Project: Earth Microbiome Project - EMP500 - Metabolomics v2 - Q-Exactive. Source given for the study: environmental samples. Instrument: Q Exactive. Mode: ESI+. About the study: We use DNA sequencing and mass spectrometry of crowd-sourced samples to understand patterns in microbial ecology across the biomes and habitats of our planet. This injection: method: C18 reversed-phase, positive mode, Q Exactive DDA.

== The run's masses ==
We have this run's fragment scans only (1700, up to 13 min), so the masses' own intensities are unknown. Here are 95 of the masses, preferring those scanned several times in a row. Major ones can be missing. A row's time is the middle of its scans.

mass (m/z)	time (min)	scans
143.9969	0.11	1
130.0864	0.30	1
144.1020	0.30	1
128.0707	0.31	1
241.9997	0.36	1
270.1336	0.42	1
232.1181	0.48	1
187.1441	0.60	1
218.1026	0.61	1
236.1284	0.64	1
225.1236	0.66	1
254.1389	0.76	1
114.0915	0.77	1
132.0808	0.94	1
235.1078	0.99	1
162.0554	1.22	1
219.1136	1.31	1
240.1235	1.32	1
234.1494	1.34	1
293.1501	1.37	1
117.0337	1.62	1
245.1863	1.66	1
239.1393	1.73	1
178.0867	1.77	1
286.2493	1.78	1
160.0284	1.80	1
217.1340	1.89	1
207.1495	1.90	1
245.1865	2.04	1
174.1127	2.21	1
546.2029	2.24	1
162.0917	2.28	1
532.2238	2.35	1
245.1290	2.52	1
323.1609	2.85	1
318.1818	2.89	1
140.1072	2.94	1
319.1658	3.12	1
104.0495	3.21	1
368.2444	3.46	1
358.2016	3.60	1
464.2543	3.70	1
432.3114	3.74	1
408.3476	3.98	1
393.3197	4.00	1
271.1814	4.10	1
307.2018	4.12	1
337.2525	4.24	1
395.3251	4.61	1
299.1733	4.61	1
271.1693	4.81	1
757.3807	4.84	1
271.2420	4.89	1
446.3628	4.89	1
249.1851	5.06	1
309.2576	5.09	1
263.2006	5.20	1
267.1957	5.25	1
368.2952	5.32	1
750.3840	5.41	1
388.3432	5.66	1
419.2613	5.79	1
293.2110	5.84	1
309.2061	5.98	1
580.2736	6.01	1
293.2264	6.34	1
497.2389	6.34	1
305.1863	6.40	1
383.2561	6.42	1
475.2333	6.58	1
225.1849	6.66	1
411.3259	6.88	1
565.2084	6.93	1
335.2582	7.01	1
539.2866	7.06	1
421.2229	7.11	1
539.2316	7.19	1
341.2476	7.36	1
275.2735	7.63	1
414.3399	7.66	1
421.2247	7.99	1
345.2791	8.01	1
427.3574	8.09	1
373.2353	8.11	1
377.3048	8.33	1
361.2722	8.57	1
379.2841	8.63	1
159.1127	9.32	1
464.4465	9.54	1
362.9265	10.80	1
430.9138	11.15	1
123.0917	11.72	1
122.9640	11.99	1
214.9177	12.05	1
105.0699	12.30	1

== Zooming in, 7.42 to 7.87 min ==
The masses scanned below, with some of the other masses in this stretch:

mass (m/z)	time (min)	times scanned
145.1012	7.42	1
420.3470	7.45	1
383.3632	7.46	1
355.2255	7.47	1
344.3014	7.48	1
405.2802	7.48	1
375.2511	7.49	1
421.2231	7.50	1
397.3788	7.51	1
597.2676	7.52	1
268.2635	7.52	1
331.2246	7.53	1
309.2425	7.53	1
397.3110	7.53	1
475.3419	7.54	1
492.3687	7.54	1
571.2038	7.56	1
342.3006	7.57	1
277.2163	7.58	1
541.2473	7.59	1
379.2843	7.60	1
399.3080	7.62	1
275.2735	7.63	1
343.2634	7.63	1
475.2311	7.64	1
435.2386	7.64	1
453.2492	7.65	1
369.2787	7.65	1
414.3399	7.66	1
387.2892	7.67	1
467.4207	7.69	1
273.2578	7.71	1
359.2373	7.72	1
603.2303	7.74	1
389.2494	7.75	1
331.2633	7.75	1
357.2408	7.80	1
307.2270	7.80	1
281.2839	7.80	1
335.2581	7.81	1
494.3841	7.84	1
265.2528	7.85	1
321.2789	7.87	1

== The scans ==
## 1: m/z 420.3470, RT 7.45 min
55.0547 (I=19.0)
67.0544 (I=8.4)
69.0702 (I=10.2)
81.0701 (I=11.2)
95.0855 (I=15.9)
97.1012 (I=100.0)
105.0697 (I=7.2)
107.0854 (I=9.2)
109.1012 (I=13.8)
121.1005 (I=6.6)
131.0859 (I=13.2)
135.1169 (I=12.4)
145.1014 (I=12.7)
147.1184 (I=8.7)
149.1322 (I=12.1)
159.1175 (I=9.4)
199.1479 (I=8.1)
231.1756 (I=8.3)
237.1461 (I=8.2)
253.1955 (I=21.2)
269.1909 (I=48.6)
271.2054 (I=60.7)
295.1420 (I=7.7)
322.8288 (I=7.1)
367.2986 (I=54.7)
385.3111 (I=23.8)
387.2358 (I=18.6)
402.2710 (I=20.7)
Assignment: The ion is C26H46NO3+.
Assigned peaks:
m/z 385.3111 C26H41O2+
m/z 367.2986 C26H39O+
m/z 199.1479 C15H19+
m/z 159.1175 C12H15+
m/z 149.1322 C11H17+
m/z 145.1014 C11H13+
m/z 135.1169 C10H15+
m/z 131.0859 C10H11+
m/z 109.1012 C8H13+
m/z 107.0854 C8H11+
m/z 105.0697 C8H9+
m/z 97.1012 C7H13+
m/z 95.0855 C7H11+
m/z 81.0701 C6H9+
m/z 69.0702 C5H9+
m/z 67.0544 C5H7+
m/z 55.0547 C4H7+

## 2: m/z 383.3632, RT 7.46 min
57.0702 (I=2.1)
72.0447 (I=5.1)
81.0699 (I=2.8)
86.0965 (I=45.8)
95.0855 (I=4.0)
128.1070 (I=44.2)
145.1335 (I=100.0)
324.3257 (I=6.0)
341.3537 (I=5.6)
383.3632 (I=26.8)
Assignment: Likely formula C23H46N2O2 ([M+H]+, ion C23H47N2O2+).
Chance of each structure for C23H46N2O2 [M+H]+:
CCCCCCCCCCCCCCCC(=O)NCCCCCNC(C)=O (in silico) (19%)
not listed (81%)
Assigned peaks:
m/z 383.3632 precursor
m/z 341.3537 C21H45N2O+
m/z 324.3257 C21H42NO+
m/z 145.1335 C7H17N2O+
m/z 128.1070 C7H14NO+
m/z 86.0965 C5H12N+
m/z 72.0447 C3H6NO+

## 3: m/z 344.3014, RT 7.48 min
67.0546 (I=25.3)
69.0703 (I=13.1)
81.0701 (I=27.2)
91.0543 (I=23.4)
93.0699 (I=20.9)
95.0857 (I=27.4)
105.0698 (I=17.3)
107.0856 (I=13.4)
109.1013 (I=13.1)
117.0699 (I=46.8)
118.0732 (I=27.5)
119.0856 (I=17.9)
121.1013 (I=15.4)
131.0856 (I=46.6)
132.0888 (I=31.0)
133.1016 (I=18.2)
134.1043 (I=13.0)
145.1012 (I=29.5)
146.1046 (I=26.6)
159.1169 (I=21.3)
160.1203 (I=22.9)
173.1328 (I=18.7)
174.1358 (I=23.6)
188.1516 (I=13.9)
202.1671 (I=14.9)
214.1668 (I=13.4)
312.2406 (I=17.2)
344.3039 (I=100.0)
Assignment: Fragments with one fitting formula: 133.1016 C10H13+, 131.0856 C10H11+, 119.0856 C9H11+, 117.0699 C9H9+, 109.1013 C8H13+, 107.0856 C8H11+, 105.0698 C8H9+, 95.0857 C7H11+, 93.0699 C7H9+, 91.0543 C7H7+, 81.0701 C6H9+, 69.0703 C5H9+, 67.0546 C5H7+. Commonly read as 91.0543 (benzyl or tropylium), though other structures fit. Formula: undetermined. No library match.

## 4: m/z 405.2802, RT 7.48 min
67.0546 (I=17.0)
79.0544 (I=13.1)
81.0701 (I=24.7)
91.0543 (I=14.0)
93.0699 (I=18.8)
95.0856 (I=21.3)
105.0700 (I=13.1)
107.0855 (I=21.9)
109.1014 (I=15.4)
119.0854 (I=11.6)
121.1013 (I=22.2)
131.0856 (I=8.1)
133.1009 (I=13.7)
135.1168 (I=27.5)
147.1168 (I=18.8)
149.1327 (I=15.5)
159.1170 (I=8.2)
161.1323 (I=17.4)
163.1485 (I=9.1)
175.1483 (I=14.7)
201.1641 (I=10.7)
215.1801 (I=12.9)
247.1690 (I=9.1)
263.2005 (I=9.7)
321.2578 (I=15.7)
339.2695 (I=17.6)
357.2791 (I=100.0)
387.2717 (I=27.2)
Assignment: Formula candidates: C28H37O2+, score 0.71. Assuming C28H37O2+: fragments: 321.2578 C24H33+, 263.2005 C17H27O2+, 247.1690 C16H23O2+, 215.1801 C16H23+, 201.1641 C15H21+, 175.1483 C13H19+, 163.1485 C12H19+, 161.1323 C12H17+, 159.1170 C12H15+, 149.1327 C11H17+, 147.1168 C11H15+, 135.1168 C10H15+, 133.1009 C10H13+, 131.0856 C10H11+, 119.0854 C9H11+, 109.1014 C8H13+, 107.0855 C8H11+, 105.0700 C8H9+, 95.0856 C7H11+, 93.0699 C7H9+, 91.0543 C7H7+, 81.0701 C6H9+, 79.0544 C6H7+, 67.0546 C5H7+. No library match.

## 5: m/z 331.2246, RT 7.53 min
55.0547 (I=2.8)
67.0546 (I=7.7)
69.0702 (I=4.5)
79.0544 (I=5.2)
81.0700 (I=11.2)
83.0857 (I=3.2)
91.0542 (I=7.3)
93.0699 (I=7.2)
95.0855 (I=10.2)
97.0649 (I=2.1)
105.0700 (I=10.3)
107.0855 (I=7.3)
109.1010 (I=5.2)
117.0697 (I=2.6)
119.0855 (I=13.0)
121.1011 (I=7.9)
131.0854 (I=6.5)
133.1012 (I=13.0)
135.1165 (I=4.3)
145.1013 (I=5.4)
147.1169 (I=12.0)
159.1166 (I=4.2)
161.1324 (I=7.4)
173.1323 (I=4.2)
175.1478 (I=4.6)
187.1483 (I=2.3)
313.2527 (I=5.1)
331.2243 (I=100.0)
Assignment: The ion is C19H32NaO3+. This ion alone may not settle the call.
Assigned peaks:
m/z 331.2243 precursor
m/z 187.1483 C14H19+
m/z 175.1478 C13H19+
m/z 173.1323 C13H17+
m/z 161.1324 C12H17+
m/z 159.1166 C12H15+
m/z 147.1169 C11H15+
m/z 145.1013 C11H13+
m/z 135.1165 C10H15+
m/z 133.1012 C10H13+
m/z 131.0854 C10H11+
m/z 119.0855 C9H11+
m/z 117.0697 C9H9+
m/z 109.1010 C8H13+
m/z 107.0855 C8H11+
m/z 105.0700 C8H9+
m/z 97.0649 C6H9O+
m/z 95.0855 C7H11+
m/z 93.0699 C7H9+
m/z 91.0542 C7H7+
m/z 83.0857 C6H11+
m/z 81.0700 C6H9+
m/z 79.0544 C6H7+
m/z 69.0702 C5H9+
m/z 67.0546 C5H7+
m/z 55.0547 C4H7+

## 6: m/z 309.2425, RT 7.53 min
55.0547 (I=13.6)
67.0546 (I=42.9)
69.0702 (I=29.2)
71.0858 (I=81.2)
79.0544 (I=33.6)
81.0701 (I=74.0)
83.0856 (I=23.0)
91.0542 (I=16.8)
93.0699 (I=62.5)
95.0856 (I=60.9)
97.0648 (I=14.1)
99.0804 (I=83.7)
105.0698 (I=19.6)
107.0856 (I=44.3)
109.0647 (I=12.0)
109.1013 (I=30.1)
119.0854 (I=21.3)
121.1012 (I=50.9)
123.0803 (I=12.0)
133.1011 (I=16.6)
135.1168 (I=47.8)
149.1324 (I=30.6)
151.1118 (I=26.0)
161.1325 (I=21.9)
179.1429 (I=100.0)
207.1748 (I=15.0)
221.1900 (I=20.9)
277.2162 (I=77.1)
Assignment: Tentatively the lipid FA 18:3;O methyl ester (C19H32O3, [M+H]+).
Assigned peaks:
m/z 277.2162 C18H29O2+
m/z 221.1900 C15H25O+
m/z 207.1748 C14H23O+
m/z 179.1429 C12H19O+
m/z 161.1325 C12H17+
m/z 151.1118 C10H15O+
m/z 149.1324 C11H17+
m/z 135.1168 C10H15+
m/z 133.1011 C10H13+
m/z 123.0803 C8H11O+
m/z 119.0854 C9H11+
m/z 109.1013 C8H13+
m/z 109.0647 C7H9O+
m/z 107.0856 C8H11+
m/z 105.0698 C8H9+
m/z 99.0804 C6H11O+
m/z 97.0648 C6H9O+
m/z 95.0856 C7H11+
m/z 93.0699 C7H9+
m/z 91.0542 C7H7+
m/z 83.0856 C6H11+
m/z 81.0701 C6H9+
m/z 79.0544 C6H7+
m/z 71.0858 C5H11+
m/z 69.0702 C5H9+
m/z 67.0546 C5H7+
m/z 55.0547 C4H7+

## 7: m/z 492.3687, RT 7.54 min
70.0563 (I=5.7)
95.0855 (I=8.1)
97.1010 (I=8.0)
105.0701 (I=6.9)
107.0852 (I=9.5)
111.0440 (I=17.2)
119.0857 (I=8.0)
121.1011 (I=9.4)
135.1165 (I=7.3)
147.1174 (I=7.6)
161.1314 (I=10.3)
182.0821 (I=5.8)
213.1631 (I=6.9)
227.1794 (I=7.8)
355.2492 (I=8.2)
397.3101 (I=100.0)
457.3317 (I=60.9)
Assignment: Likely formula C29H46O5 ([M+NH4]+, ion C29H50NO5+).
Assigned peaks:
m/z 457.3317 C29H45O4+
m/z 397.3101 C27H41O2+
m/z 355.2492 C20H35O5+
m/z 227.1794 C17H23+
m/z 213.1631 C16H21+
m/z 182.0821 C9H12NO3+
m/z 147.1174 C11H15+
m/z 135.1165 C10H15+
m/z 119.0857 C9H11+
m/z 111.0440 C6H7O2+
m/z 107.0852 C8H11+
m/z 105.0701 C8H9+
m/z 97.1010 C7H13+
m/z 95.0855 C7H11+

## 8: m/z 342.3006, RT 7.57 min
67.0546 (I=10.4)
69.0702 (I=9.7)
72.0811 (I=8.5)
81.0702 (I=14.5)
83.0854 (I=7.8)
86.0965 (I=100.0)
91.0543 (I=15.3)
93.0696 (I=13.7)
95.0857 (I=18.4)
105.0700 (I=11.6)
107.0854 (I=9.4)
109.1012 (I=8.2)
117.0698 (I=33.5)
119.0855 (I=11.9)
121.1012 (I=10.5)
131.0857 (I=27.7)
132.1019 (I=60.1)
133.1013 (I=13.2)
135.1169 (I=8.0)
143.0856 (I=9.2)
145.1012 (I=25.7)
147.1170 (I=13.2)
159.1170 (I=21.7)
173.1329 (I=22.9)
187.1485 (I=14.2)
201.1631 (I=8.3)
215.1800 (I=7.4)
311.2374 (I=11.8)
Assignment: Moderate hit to Leu-C14:0, CCCCCCCCCCCCCC(=O)NC(CC(C)C)C(=O)O; C20H39NO3 as [M+H]+. The formula is firmer than the structure. Chain isomers are possible.
Assigned peaks:
m/z 187.1485 C14H19+
m/z 173.1329 C13H17+
m/z 159.1170 C12H15+
m/z 147.1170 C11H15+
m/z 145.1012 C11H13+
m/z 143.0856 C11H11+
m/z 135.1169 C10H15+
m/z 133.1013 C10H13+
m/z 132.1019 C6H14NO2+
m/z 131.0857 C10H11+
m/z 119.0855 C9H11+
m/z 117.0698 C9H9+
m/z 109.1012 C8H13+
m/z 107.0854 C8H11+
m/z 105.0700 C8H9+
m/z 95.0857 C7H11+
m/z 93.0696 C7H9+
m/z 91.0543 C7H7+
m/z 86.0965 C5H12N+
m/z 83.0854 C6H11+
m/z 81.0702 C6H9+
m/z 72.0811 C4H10N+
m/z 69.0702 C5H9+
m/z 67.0546 C5H7+

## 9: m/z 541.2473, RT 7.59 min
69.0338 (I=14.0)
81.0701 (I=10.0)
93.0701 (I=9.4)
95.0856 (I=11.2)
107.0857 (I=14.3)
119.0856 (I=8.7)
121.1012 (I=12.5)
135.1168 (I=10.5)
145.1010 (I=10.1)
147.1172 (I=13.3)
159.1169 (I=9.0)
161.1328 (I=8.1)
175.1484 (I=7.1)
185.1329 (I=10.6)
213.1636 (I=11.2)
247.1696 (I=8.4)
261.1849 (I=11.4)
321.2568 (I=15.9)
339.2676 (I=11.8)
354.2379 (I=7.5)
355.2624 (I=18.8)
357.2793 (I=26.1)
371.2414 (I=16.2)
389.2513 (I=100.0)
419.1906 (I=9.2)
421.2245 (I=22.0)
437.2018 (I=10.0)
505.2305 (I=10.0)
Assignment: Tentative composition C27H41O9S+.
Assigned peaks:
m/z 421.2245 C20H37O7S+
m/z 389.2513 C24H37O2S+
m/z 371.2414 C24H35OS+
m/z 357.2793 C24H37O2+
m/z 355.2624 C24H35O2+
m/z 339.2676 C24H35O+
m/z 321.2568 C24H33+
m/z 261.1849 C17H25O2+
m/z 247.1696 C16H23O2+
m/z 213.1636 C16H21+
m/z 185.1329 C14H17+
m/z 175.1484 C13H19+
m/z 161.1328 C12H17+
m/z 159.1169 C12H15+
m/z 147.1172 C11H15+
m/z 145.1010 C11H13+
m/z 135.1168 C10H15+
m/z 119.0856 C9H11+
m/z 107.0857 C8H11+
m/z 95.0856 C7H11+
m/z 93.0701 C7H9+
m/z 81.0701 C6H9+
m/z 69.0338 C4H5O+

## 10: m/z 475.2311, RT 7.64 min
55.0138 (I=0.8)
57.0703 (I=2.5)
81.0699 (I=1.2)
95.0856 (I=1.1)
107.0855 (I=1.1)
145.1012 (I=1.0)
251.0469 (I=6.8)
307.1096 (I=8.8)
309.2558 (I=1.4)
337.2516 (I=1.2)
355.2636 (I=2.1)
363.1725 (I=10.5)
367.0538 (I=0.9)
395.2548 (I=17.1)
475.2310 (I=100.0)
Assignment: Fragments with one fitting formula: 145.1012 C11H13+, 107.0855 C8H11+, 95.0856 C7H11+, 81.0699 C6H9+, 57.0703 C4H9+. Formula: undetermined. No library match.

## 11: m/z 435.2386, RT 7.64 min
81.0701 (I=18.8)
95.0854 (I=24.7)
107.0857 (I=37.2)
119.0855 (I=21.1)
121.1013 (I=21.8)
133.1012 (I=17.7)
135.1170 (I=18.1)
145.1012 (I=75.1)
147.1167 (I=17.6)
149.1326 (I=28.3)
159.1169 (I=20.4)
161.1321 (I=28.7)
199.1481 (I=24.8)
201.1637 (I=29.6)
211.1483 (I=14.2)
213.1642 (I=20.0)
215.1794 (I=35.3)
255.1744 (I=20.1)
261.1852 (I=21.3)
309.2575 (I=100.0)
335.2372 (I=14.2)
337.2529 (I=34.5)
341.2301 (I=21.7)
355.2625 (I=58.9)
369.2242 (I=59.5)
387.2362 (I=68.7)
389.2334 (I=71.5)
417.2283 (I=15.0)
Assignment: Losses from the precursor: H2O to 417.2283, CH2O2 to 389.2334, C6H12O6 to 255.1744. Formula candidates: C24H35O7+, score 0.86. If right, neutral C24H34O7, [M+H]+. Assuming C24H35O7+: peaks explained: 417.2283 C24H33O6+, 389.2334 C23H33O5+, 261.1852 C17H25O2+, 255.1744 C18H23O+, 215.1794 C16H23+, 213.1642 C16H21+, 211.1483 C16H19+, 201.1637 C15H21+, 199.1481 C15H19+, 161.1321 C12H17+, 159.1169 C12H15+, 149.1326 C11H17+, 147.1167 C11H15+, 145.1012 C11H13+, 135.1170 C10H15+, 133.1012 C10H13+, 119.0855 C9H11+, 107.0857 C8H11+, 95.0854 C7H11+, 81.0701 C6H9+. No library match.

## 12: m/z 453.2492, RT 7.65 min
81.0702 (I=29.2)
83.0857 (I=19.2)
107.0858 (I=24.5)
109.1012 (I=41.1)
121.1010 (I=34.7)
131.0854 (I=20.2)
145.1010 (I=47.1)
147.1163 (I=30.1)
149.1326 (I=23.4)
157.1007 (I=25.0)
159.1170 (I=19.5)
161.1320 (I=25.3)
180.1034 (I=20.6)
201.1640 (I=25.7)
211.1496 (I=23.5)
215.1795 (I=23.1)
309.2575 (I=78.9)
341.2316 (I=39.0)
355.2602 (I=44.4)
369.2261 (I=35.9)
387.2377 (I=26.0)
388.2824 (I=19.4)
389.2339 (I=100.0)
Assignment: Losses from the precursor: CH2O2 + H2O to 389.2339. Fragments with one fitting formula: 159.1170 C12H15+, 149.1326 C11H17+, 145.1010 C11H13+, 131.0854 C10H11+, 109.1012 C8H13+, 107.0858 C8H11+, 83.0857 C6H11+, 81.0702 C6H9+. Formula: undetermined. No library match.

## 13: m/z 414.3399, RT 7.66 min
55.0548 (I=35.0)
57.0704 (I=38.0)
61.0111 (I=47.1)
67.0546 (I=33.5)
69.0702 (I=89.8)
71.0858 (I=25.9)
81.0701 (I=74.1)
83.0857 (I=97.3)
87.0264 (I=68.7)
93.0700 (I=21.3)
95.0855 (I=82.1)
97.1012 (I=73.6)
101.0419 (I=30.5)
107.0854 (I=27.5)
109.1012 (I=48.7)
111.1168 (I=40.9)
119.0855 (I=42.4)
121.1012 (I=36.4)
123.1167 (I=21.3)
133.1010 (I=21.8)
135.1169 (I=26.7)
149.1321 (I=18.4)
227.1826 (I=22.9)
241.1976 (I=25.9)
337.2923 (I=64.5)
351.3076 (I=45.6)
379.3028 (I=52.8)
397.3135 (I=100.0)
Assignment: Losses from the precursor: NH3 to 397.3135, H2O + NH3 to 379.3028. Formula candidates: C24H48NO2S+, score 0.61. If right, neutral C24H47NO2S, [M+H]+. Assuming C24H48NO2S+: fragment formulas: 397.3135 C24H45O2S+, 379.3028 C24H43OS+, 351.3076 C23H43S+, 337.2923 C22H41S+, 241.1976 C15H29S+, 227.1826 C14H27S+, 149.1321 C11H17+, 135.1169 C10H15+, 133.1010 C10H13+, 123.1167 C9H15+, 119.0855 C9H11+, 111.1168 C8H15+, 109.1012 C8H13+, 107.0854 C8H11+, 101.0419 C5H9S+, 97.1012 C7H13+, 95.0855 C7H11+, 93.0700 C7H9+, 87.0264 C4H7S+, 83.0857 C6H11+, 81.0701 C6H9+, 71.0858 C5H11+, 69.0702 C5H9+, 67.0546 C5H7+, 61.0111 C2H5S+, 57.0704 C4H9+, 55.0548 C4H7+. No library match.

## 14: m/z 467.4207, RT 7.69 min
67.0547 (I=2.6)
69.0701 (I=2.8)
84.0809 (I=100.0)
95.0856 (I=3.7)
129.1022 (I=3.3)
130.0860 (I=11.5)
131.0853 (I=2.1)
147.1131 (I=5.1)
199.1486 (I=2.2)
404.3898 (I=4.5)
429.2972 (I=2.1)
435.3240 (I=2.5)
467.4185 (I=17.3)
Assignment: Likely formula C28H54N2O3 ([M+H]+, ion C28H55N2O3+).
Assigned peaks:
m/z 467.4185 precursor
m/z 404.3898 C27H50NO+
m/z 147.1131 C6H15N2O2+
m/z 130.0860 C6H12NO2+
m/z 84.0809 C5H10N+

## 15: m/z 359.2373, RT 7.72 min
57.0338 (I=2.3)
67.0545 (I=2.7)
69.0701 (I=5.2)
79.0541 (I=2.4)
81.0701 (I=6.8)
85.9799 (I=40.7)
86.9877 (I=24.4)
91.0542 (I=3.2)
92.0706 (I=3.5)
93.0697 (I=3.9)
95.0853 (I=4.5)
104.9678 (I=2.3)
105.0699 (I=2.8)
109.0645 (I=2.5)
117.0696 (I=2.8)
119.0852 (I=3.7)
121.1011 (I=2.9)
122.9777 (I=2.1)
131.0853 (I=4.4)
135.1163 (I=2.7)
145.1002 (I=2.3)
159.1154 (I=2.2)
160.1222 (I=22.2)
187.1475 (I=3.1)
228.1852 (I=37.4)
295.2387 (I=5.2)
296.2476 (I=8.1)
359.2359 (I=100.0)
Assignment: Fragments with one fitting formula: 131.0853 C10H11+, 119.0852 C9H11+, 117.0696 C9H9+, 109.0645 C7H9O+, 105.0699 C8H9+, 95.0853 C7H11+, 93.0697 C7H9+, 92.0706 C3H10NO2+, 91.0542 C7H7+, 81.0701 C6H9+, 79.0541 C6H7+, 69.0701 C5H9+, 67.0545 C5H7+, 57.0338 C3H5O+. Formula: undetermined. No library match.

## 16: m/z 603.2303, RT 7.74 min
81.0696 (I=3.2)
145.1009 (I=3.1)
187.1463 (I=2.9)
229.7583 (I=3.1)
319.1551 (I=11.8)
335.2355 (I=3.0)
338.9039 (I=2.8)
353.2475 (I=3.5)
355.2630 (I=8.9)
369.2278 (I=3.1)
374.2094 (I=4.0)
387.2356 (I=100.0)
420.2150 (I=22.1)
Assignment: Formula candidates: C28H35N4O11+, score 0.11. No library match.

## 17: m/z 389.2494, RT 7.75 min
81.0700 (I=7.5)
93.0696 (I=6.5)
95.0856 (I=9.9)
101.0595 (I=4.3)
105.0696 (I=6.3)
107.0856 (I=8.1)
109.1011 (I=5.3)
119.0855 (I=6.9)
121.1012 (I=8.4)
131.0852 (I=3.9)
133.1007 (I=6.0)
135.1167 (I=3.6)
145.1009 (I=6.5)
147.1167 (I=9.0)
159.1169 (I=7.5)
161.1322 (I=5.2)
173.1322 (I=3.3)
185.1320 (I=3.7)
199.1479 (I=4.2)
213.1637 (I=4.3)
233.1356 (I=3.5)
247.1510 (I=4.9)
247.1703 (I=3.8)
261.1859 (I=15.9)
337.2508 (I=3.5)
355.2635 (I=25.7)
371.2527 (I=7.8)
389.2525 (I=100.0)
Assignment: Fragments with one fitting formula: 173.1322 C13H17+, 161.1322 C12H17+, 159.1169 C12H15+, 147.1167 C11H15+, 145.1009 C11H13+, 135.1167 C10H15+, 131.0852 C10H11+, 119.0855 C9H11+, 109.1011 C8H13+, 107.0856 C8H11+, 105.0696 C8H9+, 101.0595 C5H9O2+, 95.0856 C7H11+, 93.0696 C7H9+, 81.0700 C6H9+. Formula: undetermined. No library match.

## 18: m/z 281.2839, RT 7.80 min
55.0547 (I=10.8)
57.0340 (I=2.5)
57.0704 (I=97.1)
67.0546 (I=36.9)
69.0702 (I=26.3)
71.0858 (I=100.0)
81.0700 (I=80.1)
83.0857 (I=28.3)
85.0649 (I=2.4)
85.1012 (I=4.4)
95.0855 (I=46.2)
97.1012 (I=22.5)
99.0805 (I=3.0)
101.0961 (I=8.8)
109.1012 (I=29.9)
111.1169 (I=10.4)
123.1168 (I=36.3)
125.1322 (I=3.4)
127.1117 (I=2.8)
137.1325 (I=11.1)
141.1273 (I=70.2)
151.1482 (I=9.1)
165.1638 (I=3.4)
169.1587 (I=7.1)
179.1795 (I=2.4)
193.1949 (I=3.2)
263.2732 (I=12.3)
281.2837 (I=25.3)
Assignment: The ion is C19H37O+.
Assigned peaks:
m/z 281.2837 precursor
m/z 263.2732 C19H35+
m/z 169.1587 C11H21O+
m/z 151.1482 C11H19+
m/z 141.1273 C9H17O+
m/z 137.1325 C10H17+
m/z 123.1168 C9H15+
m/z 111.1169 C8H15+
m/z 109.1012 C8H13+
m/z 101.0961 C6H13O+
m/z 97.1012 C7H13+
m/z 95.0855 C7H11+
m/z 85.1012 C6H13+
m/z 83.0857 C6H11+
m/z 81.0700 C6H9+
m/z 71.0858 C5H11+
m/z 69.0702 C5H9+
m/z 67.0546 C5H7+
m/z 57.0704 C4H9+
m/z 55.0547 C4H7+

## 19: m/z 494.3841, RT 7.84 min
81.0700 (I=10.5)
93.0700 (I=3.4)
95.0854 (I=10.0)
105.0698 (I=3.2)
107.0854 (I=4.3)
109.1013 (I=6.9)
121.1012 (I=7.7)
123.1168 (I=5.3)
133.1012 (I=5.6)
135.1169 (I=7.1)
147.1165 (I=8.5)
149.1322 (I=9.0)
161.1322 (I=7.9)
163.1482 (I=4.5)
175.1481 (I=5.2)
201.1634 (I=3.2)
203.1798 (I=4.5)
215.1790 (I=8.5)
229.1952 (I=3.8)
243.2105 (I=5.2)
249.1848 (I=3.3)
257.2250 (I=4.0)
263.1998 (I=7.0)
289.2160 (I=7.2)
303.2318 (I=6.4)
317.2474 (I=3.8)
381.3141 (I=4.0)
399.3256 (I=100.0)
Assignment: The ion is C29H52NO5+. Class: Steroids and steroid derivatives.
Assigned peaks:
m/z 399.3256 C27H43O2+
m/z 381.3141 C27H41O+
m/z 303.2318 C20H31O2+
m/z 289.2160 C19H29O2+
m/z 263.1998 C17H27O2+
m/z 243.2105 C18H27+
m/z 215.1790 C16H23+
m/z 203.1798 C15H23+
m/z 175.1481 C13H19+
m/z 163.1482 C12H19+
m/z 161.1322 C12H17+
m/z 149.1322 C11H17+
m/z 147.1165 C11H15+
m/z 135.1169 C10H15+
m/z 133.1012 C10H13+
m/z 123.1168 C9H15+
m/z 109.1013 C8H13+
m/z 107.0854 C8H11+
m/z 95.0854 C7H11+
m/z 81.0700 C6H9+

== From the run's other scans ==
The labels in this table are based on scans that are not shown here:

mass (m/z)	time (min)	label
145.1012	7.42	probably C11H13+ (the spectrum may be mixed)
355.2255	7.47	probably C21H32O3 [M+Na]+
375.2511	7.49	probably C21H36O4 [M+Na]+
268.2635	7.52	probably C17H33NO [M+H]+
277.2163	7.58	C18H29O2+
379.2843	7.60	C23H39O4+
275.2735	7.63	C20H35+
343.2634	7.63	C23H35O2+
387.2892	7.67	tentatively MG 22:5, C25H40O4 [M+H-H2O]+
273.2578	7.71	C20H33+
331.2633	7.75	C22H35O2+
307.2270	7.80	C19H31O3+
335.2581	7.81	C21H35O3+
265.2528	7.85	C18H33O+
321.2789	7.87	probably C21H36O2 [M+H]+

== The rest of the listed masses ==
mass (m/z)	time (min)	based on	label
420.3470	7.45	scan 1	C26H46NO3+
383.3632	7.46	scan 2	probably C23H46N2O2 [M+H]+
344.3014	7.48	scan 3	unassigned
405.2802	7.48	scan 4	unassigned
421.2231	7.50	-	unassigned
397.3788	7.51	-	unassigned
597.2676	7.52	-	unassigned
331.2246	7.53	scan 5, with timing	probably [M+Na]+ of the molecule that gives 309.2425 (tentatively FA 18:3;O methyl ester)
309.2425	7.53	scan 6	tentatively FA 18:3;O methyl ester, C19H32O3 [M+H]+
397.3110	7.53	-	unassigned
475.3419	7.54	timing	probably [M+H]+ of the molecule that gives 492.3687 (C29H46O5)
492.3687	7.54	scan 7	probably C29H46O5 [M+NH4]+
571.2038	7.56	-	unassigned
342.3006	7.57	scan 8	tentatively Leu-C14:0 or an isomer, C20H39NO3 [M+H]+
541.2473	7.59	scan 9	tentatively C27H41O9S+
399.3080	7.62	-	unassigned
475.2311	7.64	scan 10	unassigned
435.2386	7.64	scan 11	unassigned
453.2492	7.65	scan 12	unassigned
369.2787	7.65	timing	probably [M+H-2H2O]+ of the molecule that gives 387.2892 (tentatively MG 22:5)
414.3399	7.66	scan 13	unassigned
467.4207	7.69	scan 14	probably C28H54N2O3 [M+H]+
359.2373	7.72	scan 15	unassigned
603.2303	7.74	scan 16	unassigned
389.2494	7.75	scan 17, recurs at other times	unassigned (perhaps background, or a peak's tail)
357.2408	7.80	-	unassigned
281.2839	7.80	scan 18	C19H37O+
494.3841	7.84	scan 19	C29H52NO5+

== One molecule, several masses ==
- At 7.53 min, 2 masses probably come from one molecule, tentatively FA 18:3;O methyl ester (C19H32O3): 309.2425 [M+H]+ and 331.2246 [M+Na]+.
- At 7.54 min, 2 masses probably come from one molecule, C29H46O5: 492.3687 [M+NH4]+ and 475.3419 [M+H]+.
- At 7.67 min, 2 masses probably come from one molecule, tentatively MG 22:5 (C25H40O4): 387.2892 [M+H-H2O]+ and 369.2787 [M+H-2H2O]+.